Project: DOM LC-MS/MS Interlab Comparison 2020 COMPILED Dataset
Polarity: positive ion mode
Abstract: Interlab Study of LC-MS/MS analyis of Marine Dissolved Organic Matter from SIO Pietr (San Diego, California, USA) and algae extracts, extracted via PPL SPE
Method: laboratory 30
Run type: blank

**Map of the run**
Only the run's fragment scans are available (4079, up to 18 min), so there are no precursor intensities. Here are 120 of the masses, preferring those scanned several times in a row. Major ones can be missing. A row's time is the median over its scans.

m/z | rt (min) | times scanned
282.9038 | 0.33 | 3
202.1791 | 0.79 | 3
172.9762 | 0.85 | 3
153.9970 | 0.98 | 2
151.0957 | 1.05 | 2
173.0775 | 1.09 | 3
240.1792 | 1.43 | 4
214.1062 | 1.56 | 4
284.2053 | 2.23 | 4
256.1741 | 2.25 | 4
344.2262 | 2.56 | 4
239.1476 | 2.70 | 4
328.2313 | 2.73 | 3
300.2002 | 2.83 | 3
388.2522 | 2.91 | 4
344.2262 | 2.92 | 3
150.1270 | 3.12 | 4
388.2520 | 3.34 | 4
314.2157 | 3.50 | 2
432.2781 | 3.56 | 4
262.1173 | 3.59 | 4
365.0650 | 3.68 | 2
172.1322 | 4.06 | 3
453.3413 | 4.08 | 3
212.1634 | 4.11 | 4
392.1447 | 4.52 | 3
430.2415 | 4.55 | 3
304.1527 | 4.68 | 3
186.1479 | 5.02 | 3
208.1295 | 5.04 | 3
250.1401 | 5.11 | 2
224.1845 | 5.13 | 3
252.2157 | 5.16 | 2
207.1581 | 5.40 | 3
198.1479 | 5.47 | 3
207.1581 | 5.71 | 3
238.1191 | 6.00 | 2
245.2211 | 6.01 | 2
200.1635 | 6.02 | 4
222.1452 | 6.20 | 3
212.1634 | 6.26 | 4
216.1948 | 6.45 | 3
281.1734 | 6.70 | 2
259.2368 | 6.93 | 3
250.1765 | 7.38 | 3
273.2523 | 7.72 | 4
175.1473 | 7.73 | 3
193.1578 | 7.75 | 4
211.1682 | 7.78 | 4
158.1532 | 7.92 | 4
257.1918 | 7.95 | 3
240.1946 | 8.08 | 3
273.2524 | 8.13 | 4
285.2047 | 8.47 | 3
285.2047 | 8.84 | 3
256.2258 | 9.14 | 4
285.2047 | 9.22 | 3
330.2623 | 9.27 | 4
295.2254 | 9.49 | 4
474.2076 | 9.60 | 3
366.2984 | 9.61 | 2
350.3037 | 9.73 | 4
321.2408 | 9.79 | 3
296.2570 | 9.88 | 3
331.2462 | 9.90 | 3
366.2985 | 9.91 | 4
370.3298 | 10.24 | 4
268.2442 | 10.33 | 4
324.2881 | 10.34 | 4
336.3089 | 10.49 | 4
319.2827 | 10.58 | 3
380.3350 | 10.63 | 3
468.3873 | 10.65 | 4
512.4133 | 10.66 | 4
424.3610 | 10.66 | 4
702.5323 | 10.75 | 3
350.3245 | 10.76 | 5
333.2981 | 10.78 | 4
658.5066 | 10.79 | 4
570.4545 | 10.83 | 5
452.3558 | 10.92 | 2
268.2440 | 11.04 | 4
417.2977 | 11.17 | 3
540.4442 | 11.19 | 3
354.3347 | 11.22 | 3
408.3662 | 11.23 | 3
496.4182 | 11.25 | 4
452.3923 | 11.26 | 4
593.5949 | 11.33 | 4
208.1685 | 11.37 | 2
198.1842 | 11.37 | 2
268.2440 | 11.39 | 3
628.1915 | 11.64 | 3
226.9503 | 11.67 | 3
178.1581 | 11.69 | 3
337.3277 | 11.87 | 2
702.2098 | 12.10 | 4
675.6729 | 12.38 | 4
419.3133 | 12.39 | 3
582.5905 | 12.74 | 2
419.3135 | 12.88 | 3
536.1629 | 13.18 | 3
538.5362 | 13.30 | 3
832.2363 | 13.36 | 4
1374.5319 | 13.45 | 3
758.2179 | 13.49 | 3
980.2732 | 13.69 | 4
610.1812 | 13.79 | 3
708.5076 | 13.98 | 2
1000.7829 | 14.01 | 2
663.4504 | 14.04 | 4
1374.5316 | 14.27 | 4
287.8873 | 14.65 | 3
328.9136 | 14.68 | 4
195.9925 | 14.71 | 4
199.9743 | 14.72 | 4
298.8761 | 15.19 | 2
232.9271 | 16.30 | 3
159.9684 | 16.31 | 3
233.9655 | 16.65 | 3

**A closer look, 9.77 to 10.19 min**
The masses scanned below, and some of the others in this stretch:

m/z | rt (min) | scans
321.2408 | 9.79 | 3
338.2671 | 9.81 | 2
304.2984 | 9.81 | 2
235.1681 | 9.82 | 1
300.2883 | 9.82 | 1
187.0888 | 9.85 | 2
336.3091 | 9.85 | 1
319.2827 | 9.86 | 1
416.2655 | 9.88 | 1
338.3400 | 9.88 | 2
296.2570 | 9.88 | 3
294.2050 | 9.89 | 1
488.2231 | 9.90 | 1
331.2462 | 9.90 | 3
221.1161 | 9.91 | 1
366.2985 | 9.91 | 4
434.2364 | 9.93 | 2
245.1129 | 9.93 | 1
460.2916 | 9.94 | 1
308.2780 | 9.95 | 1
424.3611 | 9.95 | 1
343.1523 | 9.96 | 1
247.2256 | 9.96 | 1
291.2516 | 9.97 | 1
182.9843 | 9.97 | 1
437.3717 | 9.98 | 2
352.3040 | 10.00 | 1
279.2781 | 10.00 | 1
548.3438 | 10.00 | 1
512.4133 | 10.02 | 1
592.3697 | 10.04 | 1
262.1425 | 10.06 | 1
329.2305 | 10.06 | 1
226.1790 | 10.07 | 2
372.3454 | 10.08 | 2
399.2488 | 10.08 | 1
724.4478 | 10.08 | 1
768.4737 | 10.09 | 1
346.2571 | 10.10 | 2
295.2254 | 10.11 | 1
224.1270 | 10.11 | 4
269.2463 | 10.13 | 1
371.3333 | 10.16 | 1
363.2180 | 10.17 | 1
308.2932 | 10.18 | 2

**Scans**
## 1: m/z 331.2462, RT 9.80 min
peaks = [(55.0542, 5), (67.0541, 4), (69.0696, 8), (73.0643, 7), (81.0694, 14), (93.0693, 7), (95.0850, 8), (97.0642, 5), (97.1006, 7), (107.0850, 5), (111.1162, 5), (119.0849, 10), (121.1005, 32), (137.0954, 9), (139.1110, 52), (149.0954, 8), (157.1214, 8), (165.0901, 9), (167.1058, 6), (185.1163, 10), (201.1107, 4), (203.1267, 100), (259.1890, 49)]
[M+H]+ of C18H34O5; a weak lead is 1-O-hexyl 10-O-(2-hydroxyethyl) decanedioate, CCCCCCOC(=O)CCCCCCCCC(=O)OCCO or something close to it. Estimated probability 0.51. Class: Fatty Acyls.
Peak formulas, by exact mass:
- m/z 259.1890 C14H27O4+
- m/z 203.1267 C10H19O4+
- m/z 201.1107 C10H17O4+
- m/z 185.1163 C10H17O3+
- m/z 167.1058 C10H15O2+
- m/z 165.0901 C10H13O2+
- m/z 157.1214 C9H17O2+
- m/z 149.0954 C10H13O+
- m/z 139.1110 C9H15O+
- m/z 137.0954 C9H13O+
- m/z 121.1005 C9H13+
- m/z 119.0849 C9H11+
- m/z 111.1162 C8H15+
- m/z 107.0850 C8H11+
- m/z 97.1006 C7H13+
- m/z 97.0642 C6H9O+
- m/z 95.0850 C7H11+
- m/z 93.0693 C7H9+
- m/z 81.0694 C6H9+
- m/z 73.0643 C4H9O+
- m/z 69.0696 C5H9+
- m/z 67.0541 C5H7+
- m/z 55.0542 C4H7+

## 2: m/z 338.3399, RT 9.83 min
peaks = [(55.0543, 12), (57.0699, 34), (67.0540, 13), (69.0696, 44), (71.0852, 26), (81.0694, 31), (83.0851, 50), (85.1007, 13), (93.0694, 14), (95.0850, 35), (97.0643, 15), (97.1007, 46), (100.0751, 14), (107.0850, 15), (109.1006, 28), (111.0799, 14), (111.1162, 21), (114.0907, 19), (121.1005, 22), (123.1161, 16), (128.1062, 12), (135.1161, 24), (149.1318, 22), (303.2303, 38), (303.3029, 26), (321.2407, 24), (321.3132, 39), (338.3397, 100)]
Ion C22H44NO+, likely [M+H]+ of C22H43NO; structure open. Estimated probability 0.94. Class: Fatty Acyls.
Peak formulas, by exact mass:
- m/z 338.3397 C22H44NO+ precursor
- m/z 321.3132 C22H41O+
- m/z 303.3029 C22H39+
- m/z 149.1318 C11H17+
- m/z 135.1161 C10H15+
- m/z 128.1062 C7H14NO+
- m/z 123.1161 C9H15+
- m/z 121.1005 C9H13+
- m/z 114.0907 C6H12NO+
- m/z 111.1162 C8H15+
- m/z 111.0799 C7H11O+
- m/z 109.1006 C8H13+
- m/z 107.0850 C8H11+
- m/z 100.0751 C5H10NO+
- m/z 97.1007 C7H13+
- m/z 97.0643 C6H9O+
- m/z 95.0850 C7H11+
- m/z 93.0694 C7H9+
- m/z 85.1007 C6H13+
- m/z 83.0851 C6H11+
- m/z 81.0694 C6H9+
- m/z 71.0852 C5H11+
- m/z 69.0696 C5H9+
- m/z 67.0540 C5H7+
- m/z 57.0699 C4H9+
- m/z 55.0543 C4H7+

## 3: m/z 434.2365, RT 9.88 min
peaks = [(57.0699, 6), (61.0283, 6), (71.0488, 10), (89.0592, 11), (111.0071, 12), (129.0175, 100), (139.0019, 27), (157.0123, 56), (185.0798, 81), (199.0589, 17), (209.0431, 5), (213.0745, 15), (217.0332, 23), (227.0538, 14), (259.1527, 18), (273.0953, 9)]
Best ion formula, uncertain: C20H36NO9+. Estimated probability 0.51.
Peak formulas, by exact mass:
- m/z 273.0953 C12H17O7+
- m/z 259.1527 C13H23O5+
- m/z 227.0538 C10H11O6+
- m/z 217.0332 C8H9O7+
- m/z 213.0745 C10H13O5+
- m/z 209.0431 C10H9O5+
- m/z 199.0589 C9H11O5+
- m/z 185.0798 C9H13O4+
- m/z 157.0123 C6H5O5+
- m/z 129.0175 C5H5O4+
- m/z 111.0071 C5H3O3+
- m/z 89.0592 C4H9O2+
- m/z 71.0488 C4H7O+
- m/z 61.0283 C2H5O2+
- m/z 57.0699 C4H9+

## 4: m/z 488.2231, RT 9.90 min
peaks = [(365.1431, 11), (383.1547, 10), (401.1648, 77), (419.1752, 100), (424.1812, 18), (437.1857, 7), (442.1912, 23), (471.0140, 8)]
Candidate ion formulas, none certain: C19H39NO11P+ 0.14.

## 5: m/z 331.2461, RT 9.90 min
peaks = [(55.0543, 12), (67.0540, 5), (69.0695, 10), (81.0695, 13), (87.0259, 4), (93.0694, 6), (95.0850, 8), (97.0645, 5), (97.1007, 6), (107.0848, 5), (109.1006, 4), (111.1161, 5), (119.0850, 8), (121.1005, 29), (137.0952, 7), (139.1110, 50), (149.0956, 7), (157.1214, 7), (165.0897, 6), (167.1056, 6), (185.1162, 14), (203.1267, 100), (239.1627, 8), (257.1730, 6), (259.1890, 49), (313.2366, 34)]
[M+H]+ of C18H34O5; a weak lead is 1-O-hexyl 10-O-(2-hydroxyethyl) decanedioate, CCCCCCOC(=O)CCCCCCCCC(=O)OCCO or something close to it. Estimated probability 0.51.
Peak formulas, by exact mass:
- m/z 313.2366 C18H33O4+
- m/z 259.1890 C14H27O4+
- m/z 257.1730 C14H25O4+
- m/z 203.1267 C10H19O4+
- m/z 185.1162 C10H17O3+
- m/z 167.1056 C10H15O2+
- m/z 165.0897 C10H13O2+
- m/z 157.1214 C9H17O2+
- m/z 149.0956 C10H13O+
- m/z 139.1110 C9H15O+
- m/z 137.0952 C9H13O+
- m/z 121.1005 C9H13+
- m/z 119.0850 C9H11+
- m/z 111.1161 C8H15+
- m/z 109.1006 C8H13+
- m/z 107.0848 C8H11+
- m/z 97.1007 C7H13+
- m/z 97.0645 C6H9O+
- m/z 95.0850 C7H11+
- m/z 93.0694 C7H9+
- m/z 81.0695 C6H9+
- m/z 69.0695 C5H9+
- m/z 67.0540 C5H7+
- m/z 55.0543 C4H7+

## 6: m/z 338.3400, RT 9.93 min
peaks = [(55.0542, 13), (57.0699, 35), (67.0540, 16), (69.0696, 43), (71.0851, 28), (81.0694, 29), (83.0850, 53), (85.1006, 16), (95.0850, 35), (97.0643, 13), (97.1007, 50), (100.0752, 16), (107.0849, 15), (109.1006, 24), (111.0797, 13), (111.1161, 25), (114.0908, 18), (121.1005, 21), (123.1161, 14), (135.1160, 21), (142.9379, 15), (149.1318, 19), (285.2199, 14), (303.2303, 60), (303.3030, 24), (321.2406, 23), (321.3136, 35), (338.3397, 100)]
A weak lead: FA 22:1 amide, C22H43NO, [M+H]+. Estimated probability 0.57.
Peak formulas, by exact mass:
- m/z 338.3397 C22H44NO+ precursor
- m/z 321.3136 C22H41O+
- m/z 303.3030 C22H39+
- m/z 149.1318 C11H17+
- m/z 135.1160 C10H15+
- m/z 123.1161 C9H15+
- m/z 121.1005 C9H13+
- m/z 114.0908 C6H12NO+
- m/z 111.1161 C8H15+
- m/z 111.0797 C7H11O+
- m/z 109.1006 C8H13+
- m/z 107.0849 C8H11+
- m/z 100.0752 C5H10NO+
- m/z 97.1007 C7H13+
- m/z 97.0643 C6H9O+
- m/z 95.0850 C7H11+
- m/z 85.1006 C6H13+
- m/z 83.0850 C6H11+
- m/z 81.0694 C6H9+
- m/z 71.0851 C5H11+
- m/z 69.0696 C5H9+
- m/z 67.0540 C5H7+
- m/z 57.0699 C4H9+
- m/z 55.0542 C4H7+

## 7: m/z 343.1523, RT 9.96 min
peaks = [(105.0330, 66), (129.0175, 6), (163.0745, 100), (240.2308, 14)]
The ion is C20H23O5+. Estimated probability 1.00.
Peak formulas, by exact mass:
- m/z 163.0745 C10H11O2+
- m/z 129.0175 C5H5O4+
- m/z 105.0330 C7H5O+

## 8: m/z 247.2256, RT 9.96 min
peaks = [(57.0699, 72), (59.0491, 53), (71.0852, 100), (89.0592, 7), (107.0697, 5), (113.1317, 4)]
Ion C14H31O3+, likely [M+H]+ of C14H30O3; structure open. Estimated probability 0.99.
Peak formulas, by exact mass:
- m/z 113.1317 C8H17+
- m/z 107.0697 C4H11O3+
- m/z 71.0852 C5H11+
- m/z 59.0491 C3H7O+
- m/z 57.0699 C4H9+
Candidates for C14H30O3 [M+H]+, with the chance of each:
- 1-[1-(2-ethylhexoxy)propan-2-yloxy]propan-2-ol, CCCCC(CC)COCC(C)OCC(C)O, p=21%
- something else, p=79%

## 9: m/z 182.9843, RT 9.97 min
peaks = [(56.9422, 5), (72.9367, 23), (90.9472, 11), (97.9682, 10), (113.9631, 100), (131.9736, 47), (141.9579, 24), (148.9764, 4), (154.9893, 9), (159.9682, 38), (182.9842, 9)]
Likely inorganic or metal-containing ion. Estimated probability 0.80.

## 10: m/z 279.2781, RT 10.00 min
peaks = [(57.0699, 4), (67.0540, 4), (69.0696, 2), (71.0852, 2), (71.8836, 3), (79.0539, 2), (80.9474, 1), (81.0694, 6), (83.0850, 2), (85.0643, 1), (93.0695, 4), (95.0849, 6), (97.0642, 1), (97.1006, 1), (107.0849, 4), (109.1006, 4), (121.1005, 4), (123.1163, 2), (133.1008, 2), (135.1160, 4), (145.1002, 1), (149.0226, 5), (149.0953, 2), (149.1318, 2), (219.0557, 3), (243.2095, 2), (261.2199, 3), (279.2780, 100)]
Best ion formula, uncertain: C18H35N2+. Estimated probability 0.53.
Peak formulas, by exact mass:
- m/z 279.2780 C18H35N2+ precursor
- m/z 149.1318 C11H17+
- m/z 145.1002 C11H13+
- m/z 135.1160 C10H15+
- m/z 133.1008 C10H13+
- m/z 123.1163 C9H15+
- m/z 121.1005 C9H13+
- m/z 109.1006 C8H13+
- m/z 107.0849 C8H11+
- m/z 97.1006 C7H13+
- m/z 95.0849 C7H11+
- m/z 93.0695 C7H9+
- m/z 83.0850 C6H11+
- m/z 81.0694 C6H9+
- m/z 79.0539 C6H7+
- m/z 71.0852 C5H11+
- m/z 69.0696 C5H9+
- m/z 67.0540 C5H7+
- m/z 57.0699 C4H9+

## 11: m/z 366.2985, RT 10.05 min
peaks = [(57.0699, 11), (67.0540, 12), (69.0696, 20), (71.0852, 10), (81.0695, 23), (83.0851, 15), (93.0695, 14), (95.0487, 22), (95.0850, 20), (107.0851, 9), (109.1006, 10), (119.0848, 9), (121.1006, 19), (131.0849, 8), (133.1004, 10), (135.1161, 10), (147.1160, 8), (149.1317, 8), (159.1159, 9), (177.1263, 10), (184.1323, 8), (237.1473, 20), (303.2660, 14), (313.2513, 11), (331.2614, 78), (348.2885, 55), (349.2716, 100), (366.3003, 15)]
The ion is C22H40NO3+. Estimated probability 0.99.
Peak formulas, by exact mass:
- m/z 366.3003 C22H40NO3+ precursor
- m/z 349.2716 C22H37O3+
- m/z 348.2885 C22H38NO2+
- m/z 331.2614 C22H35O2+
- m/z 313.2513 C22H33O+
- m/z 303.2660 C21H35O+
- m/z 237.1473 C14H21O3+
- m/z 184.1323 C10H18NO2+
- m/z 177.1263 C12H17O+
- m/z 159.1159 C12H15+
- m/z 149.1317 C11H17+
- m/z 147.1160 C11H15+
- m/z 135.1161 C10H15+
- m/z 133.1004 C10H13+
- m/z 131.0849 C10H11+
- m/z 121.1006 C9H13+
- m/z 119.0848 C9H11+
- m/z 109.1006 C8H13+
- m/z 107.0851 C8H11+
- m/z 95.0850 C7H11+
- m/z 95.0487 C6H7O+
- m/z 93.0695 C7H9+
- m/z 83.0851 C6H11+
- m/z 81.0695 C6H9+
- m/z 71.0852 C5H11+
- m/z 69.0696 C5H9+
- m/z 67.0540 C5H7+
- m/z 57.0699 C4H9+

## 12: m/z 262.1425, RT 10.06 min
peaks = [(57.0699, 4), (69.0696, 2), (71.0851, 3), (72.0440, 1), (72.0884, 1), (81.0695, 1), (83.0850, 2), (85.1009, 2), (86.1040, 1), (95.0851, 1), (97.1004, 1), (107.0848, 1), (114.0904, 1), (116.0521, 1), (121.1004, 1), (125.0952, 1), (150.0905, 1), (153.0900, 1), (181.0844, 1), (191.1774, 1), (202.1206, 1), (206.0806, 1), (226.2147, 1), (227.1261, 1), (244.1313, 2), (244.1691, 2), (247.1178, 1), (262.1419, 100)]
The ion is C15H20NO3+. Estimated probability 0.98.
Peak formulas, by exact mass:
- m/z 262.1419 C15H20NO3+ precursor
- m/z 244.1313 C15H18NO2+
- m/z 206.0806 C11H12NO3+
- m/z 202.1206 C13H16NO+
- m/z 181.0844 C10H13O3+
- m/z 153.0900 C9H13O2+
- m/z 150.0905 C9H12NO+
- m/z 125.0952 C8H13O+
- m/z 121.1004 C9H13+
- m/z 114.0904 C6H12NO+
- m/z 107.0848 C8H11+
- m/z 97.1004 C7H13+
- m/z 95.0851 C7H11+
- m/z 85.1009 C6H13+
- m/z 83.0850 C6H11+
- m/z 81.0695 C6H9+
- m/z 72.0440 C3H6NO+
- m/z 71.0851 C5H11+
- m/z 69.0696 C5H9+
- m/z 57.0699 C4H9+

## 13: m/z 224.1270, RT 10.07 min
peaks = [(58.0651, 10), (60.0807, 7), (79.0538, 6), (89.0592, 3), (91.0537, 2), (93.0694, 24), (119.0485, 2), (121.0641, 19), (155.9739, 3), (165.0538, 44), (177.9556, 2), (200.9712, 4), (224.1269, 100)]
The ion is C12H18NO3+. Estimated probability 1.00.
Peak formulas, by exact mass:
- m/z 224.1269 C12H18NO3+ precursor
- m/z 165.0538 C9H9O3+
- m/z 121.0641 C8H9O+
- m/z 119.0485 C8H7O+
- m/z 93.0694 C7H9+
- m/z 91.0537 C7H7+
- m/z 79.0538 C6H7+
- m/z 60.0807 C3H10N+
- m/z 58.0651 C3H8N+

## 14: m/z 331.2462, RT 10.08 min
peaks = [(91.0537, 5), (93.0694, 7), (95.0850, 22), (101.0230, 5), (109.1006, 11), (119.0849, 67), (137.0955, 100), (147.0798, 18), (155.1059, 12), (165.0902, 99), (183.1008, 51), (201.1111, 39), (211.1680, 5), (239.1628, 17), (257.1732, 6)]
Ion C18H35O5+, likely [M+H]+ of C18H34O5; structure open. Estimated probability 0.99.
Peak formulas, by exact mass:
- m/z 257.1732 C14H25O4+
- m/z 211.1680 C13H23O2+
- m/z 201.1111 C10H17O4+
- m/z 165.0902 C10H13O2+
- m/z 155.1059 C9H15O2+
- m/z 147.0798 C10H11O+
- m/z 137.0955 C9H13O+
- m/z 119.0849 C9H11+
- m/z 109.1006 C8H13+
- m/z 101.0230 C4H5O3+
- m/z 95.0850 C7H11+
- m/z 93.0694 C7H9+
- m/z 91.0537 C7H7+
Candidates for C18H34O5 [M+H]+, with the chance of each:
- CCCCOC(=O)CCCCCCC(O)CC(=O)OCCCC (in silico), p=13%
- something else, p=87%

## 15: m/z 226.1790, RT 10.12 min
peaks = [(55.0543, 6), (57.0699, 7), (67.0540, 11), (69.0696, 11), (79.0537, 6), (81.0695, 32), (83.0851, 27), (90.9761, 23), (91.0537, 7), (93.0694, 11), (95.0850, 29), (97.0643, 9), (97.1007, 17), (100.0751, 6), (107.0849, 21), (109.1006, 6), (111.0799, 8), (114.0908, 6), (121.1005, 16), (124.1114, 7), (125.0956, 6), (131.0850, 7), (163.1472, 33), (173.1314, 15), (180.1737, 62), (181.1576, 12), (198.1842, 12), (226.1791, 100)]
The ion is C13H24NO2+. Estimated probability 1.00.
Peak formulas, by exact mass:
- m/z 226.1791 C13H24NO2+ precursor
- m/z 198.1842 C12H24NO+
- m/z 181.1576 C12H21O+
- m/z 180.1737 C12H22N+
- m/z 173.1314 C13H17+
- m/z 163.1472 C12H19+
- m/z 131.0850 C10H11+
- m/z 125.0956 C8H13O+
- m/z 124.1114 C8H14N+
- m/z 121.1005 C9H13+
- m/z 114.0908 C6H12NO+
- m/z 111.0799 C7H11O+
- m/z 109.1006 C8H13+
- m/z 107.0849 C8H11+
- m/z 100.0751 C5H10NO+
- m/z 97.1007 C7H13+
- m/z 97.0643 C6H9O+
- m/z 95.0850 C7H11+
- m/z 93.0694 C7H9+
- m/z 91.0537 C7H7+
- m/z 83.0851 C6H11+
- m/z 81.0695 C6H9+
- m/z 79.0537 C6H7+
- m/z 69.0696 C5H9+
- m/z 67.0540 C5H7+
- m/z 57.0699 C4H9+
- m/z 55.0543 C4H7+

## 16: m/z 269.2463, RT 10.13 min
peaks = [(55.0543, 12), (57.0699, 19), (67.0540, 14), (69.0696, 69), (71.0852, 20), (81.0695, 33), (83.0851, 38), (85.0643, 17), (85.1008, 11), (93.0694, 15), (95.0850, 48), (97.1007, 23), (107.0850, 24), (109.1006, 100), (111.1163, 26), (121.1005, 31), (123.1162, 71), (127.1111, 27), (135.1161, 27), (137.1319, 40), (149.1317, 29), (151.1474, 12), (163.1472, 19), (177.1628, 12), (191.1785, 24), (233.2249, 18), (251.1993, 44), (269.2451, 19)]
Level 3: related to FA 18:1, with -CH2 (-14.0157 Da). That gives C17H32O2 ([M+H]+). Probably one CH2 fewer (demethylated form or lower homolog); the site is not known. The link is tentative.
Peak formulas, by exact mass:
- m/z 269.2451 C17H33O2+ precursor
- m/z 233.2249 C17H29+
- m/z 191.1785 C14H23+
- m/z 151.1474 C11H19+
- m/z 137.1319 C10H17+
- m/z 135.1161 C10H15+
- m/z 127.1111 C8H15O+
- m/z 123.1162 C9H15+
- m/z 121.1005 C9H13+
- m/z 111.1163 C8H15+
- m/z 109.1006 C8H13+
- m/z 107.0850 C8H11+
- m/z 97.1007 C7H13+
- m/z 95.0850 C7H11+
- m/z 93.0694 C7H9+
- m/z 85.1008 C6H13+
- m/z 85.0643 C5H9O+
- m/z 83.0851 C6H11+
- m/z 81.0695 C6H9+
- m/z 71.0852 C5H11+
- m/z 69.0696 C5H9+
- m/z 67.0540 C5H7+
- m/z 57.0699 C4H9+
- m/z 55.0543 C4H7+

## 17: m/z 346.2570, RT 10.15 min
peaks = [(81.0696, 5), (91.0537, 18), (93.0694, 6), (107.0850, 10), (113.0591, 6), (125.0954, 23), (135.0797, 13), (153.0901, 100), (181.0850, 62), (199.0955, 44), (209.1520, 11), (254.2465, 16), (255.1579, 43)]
Ion C18H36NO5+, likely [M+NH4]+ of C18H32O5; structure open. Estimated probability 0.94.
Peak formulas, by exact mass:
- m/z 254.2465 C16H32NO+
- m/z 181.0850 C10H13O3+
- m/z 153.0901 C9H13O2+
- m/z 135.0797 C9H11O+
- m/z 125.0954 C8H13O+
- m/z 113.0591 C6H9O2+
- m/z 107.0850 C8H11+
- m/z 93.0694 C7H9+
- m/z 91.0537 C7H7+
- m/z 81.0696 C6H9+

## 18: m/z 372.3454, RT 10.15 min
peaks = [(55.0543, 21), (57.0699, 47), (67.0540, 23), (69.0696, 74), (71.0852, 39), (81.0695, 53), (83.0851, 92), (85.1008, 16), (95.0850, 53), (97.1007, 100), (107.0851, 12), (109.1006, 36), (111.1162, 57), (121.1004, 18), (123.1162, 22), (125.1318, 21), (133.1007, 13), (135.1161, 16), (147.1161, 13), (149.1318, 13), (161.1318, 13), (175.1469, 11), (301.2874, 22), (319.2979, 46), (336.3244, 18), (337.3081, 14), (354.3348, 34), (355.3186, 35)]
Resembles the [M+H]+ spectrum of FA 22:1 amide (m/z 338.3417); the precursor differs by +H2O2. Likely C22H45NO3, observed as [M+H]+. Treat the relationship as a lead only.
Peak formulas, by exact mass:
- m/z 355.3186 C22H43O3+
- m/z 337.3081 C22H41O2+
- m/z 149.1318 C11H17+
- m/z 135.1161 C10H15+
- m/z 125.1318 C9H17+
- m/z 123.1162 C9H15+
- m/z 121.1004 C9H13+
- m/z 111.1162 C8H15+
- m/z 109.1006 C8H13+
- m/z 107.0851 C8H11+
- m/z 97.1007 C7H13+
- m/z 95.0850 C7H11+
- m/z 85.1008 C6H13+
- m/z 83.0851 C6H11+
- m/z 81.0695 C6H9+
- m/z 71.0852 C5H11+
- m/z 69.0696 C5H9+
- m/z 67.0540 C5H7+
- m/z 57.0699 C4H9+
- m/z 55.0543 C4H7+

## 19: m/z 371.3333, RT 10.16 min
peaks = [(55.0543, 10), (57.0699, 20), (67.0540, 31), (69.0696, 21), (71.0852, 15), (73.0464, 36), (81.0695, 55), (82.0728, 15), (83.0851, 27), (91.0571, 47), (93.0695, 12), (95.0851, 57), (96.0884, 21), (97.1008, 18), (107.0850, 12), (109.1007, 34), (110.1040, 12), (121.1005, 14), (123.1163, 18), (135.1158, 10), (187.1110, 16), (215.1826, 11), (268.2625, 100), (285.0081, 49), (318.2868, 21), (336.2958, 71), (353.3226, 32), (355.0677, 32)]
Ion C22H44NO3+, likely [M+H]+ of C22H43NO3; structure open. What was isolated is the M+1 isotope of that ion. Estimated probability 0.70.

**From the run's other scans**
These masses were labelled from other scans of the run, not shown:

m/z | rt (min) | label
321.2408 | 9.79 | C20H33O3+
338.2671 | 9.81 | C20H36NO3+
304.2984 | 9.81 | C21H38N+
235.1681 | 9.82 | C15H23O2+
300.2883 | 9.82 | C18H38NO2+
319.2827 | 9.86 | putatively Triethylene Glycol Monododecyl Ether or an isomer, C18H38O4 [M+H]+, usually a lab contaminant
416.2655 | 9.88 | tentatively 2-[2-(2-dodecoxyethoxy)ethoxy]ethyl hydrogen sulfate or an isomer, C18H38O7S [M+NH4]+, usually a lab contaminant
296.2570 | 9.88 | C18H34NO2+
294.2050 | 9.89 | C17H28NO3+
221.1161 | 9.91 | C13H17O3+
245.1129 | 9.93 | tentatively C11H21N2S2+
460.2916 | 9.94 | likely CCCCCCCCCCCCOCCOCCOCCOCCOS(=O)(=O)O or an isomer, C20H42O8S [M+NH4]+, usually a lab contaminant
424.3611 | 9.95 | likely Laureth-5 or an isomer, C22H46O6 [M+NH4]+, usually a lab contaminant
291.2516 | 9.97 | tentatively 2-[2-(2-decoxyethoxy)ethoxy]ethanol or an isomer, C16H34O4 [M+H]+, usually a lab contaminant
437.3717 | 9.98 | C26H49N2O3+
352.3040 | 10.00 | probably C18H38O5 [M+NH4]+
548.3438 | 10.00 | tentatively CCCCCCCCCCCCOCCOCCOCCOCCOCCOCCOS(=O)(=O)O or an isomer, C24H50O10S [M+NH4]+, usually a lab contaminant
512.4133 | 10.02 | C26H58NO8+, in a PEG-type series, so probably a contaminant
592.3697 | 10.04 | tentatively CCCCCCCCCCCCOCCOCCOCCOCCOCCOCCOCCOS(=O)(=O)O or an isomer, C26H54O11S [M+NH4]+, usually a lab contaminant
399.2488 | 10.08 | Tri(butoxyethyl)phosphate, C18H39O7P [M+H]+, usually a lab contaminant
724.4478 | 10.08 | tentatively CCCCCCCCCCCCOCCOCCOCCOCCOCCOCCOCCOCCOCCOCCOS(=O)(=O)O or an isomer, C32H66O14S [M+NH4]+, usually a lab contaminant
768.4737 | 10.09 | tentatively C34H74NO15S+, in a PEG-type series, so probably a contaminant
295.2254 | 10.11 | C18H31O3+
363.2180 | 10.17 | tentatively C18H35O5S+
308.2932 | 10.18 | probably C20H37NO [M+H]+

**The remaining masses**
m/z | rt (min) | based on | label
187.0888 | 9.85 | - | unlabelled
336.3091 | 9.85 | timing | probably [M+NH4]+ of the molecule that gives 319.2827 (putatively Triethylene Glycol Monododecyl Ether or an isomer), usually a lab contaminant
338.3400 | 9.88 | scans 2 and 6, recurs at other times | tentatively FA 22:1 amide, C22H43NO [M+H]+, usually a lab contaminant (perhaps background, or a peak's tail)
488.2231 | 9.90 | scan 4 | unlabelled
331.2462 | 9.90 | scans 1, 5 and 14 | tentatively 1-O-hexyl 10-O-(2-hydroxyethyl) decanedioate or an isomer, C18H34O5 [M+H]+
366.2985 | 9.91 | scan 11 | C22H40NO3+
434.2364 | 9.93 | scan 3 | tentatively C20H36NO9+
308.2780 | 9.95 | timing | probably [M+NH4]+ of the molecule that gives 291.2516 (tentatively 2-[2-(2-decoxyethoxy)ethoxy]ethanol or an isomer), usually a lab contaminant
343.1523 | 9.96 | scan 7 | C20H23O5+
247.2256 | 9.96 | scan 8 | probably C14H30O3 [M+H]+
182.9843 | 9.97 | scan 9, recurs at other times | probably an inorganic or metal-containing ion (perhaps background, or a peak's tail)
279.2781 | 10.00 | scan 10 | tentatively C18H35N2+
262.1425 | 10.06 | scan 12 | C15H20NO3+
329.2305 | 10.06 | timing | probably [M+H]+ of the molecule that gives 346.2571 (C18H32O5)
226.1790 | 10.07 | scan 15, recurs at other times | C13H24NO2+ (perhaps background, or a peak's tail)
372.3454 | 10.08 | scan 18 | probably C22H45NO3 [M+H]+
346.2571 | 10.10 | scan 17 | probably C18H32O5 [M+NH4]+
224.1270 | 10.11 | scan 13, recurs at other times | C12H18NO3+ (perhaps background, or a peak's tail)
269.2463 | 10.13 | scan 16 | probably C17H32O2 [M+H]+
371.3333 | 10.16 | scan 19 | perhaps an isotope peak of C22H44NO3+

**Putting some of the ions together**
- At 9.86 min, 2 masses probably come from one molecule, putatively Triethylene Glycol Monododecyl Ether or an isomer (C18H38O4), usually a lab contaminant: 319.2827 [M+H]+ and 336.3091 [M+NH4]+.
- At 9.97 min, 2 masses probably come from one molecule, tentatively 2-[2-(2-decoxyethoxy)ethoxy]ethanol or an isomer (C16H34O4), usually a lab contaminant: 291.2516 [M+H]+ and 308.2780 [M+NH4]+.
- At 10.10 min, 2 masses probably come from one molecule, C18H32O5: 346.2571 [M+NH4]+ and 329.2305 [M+H]+.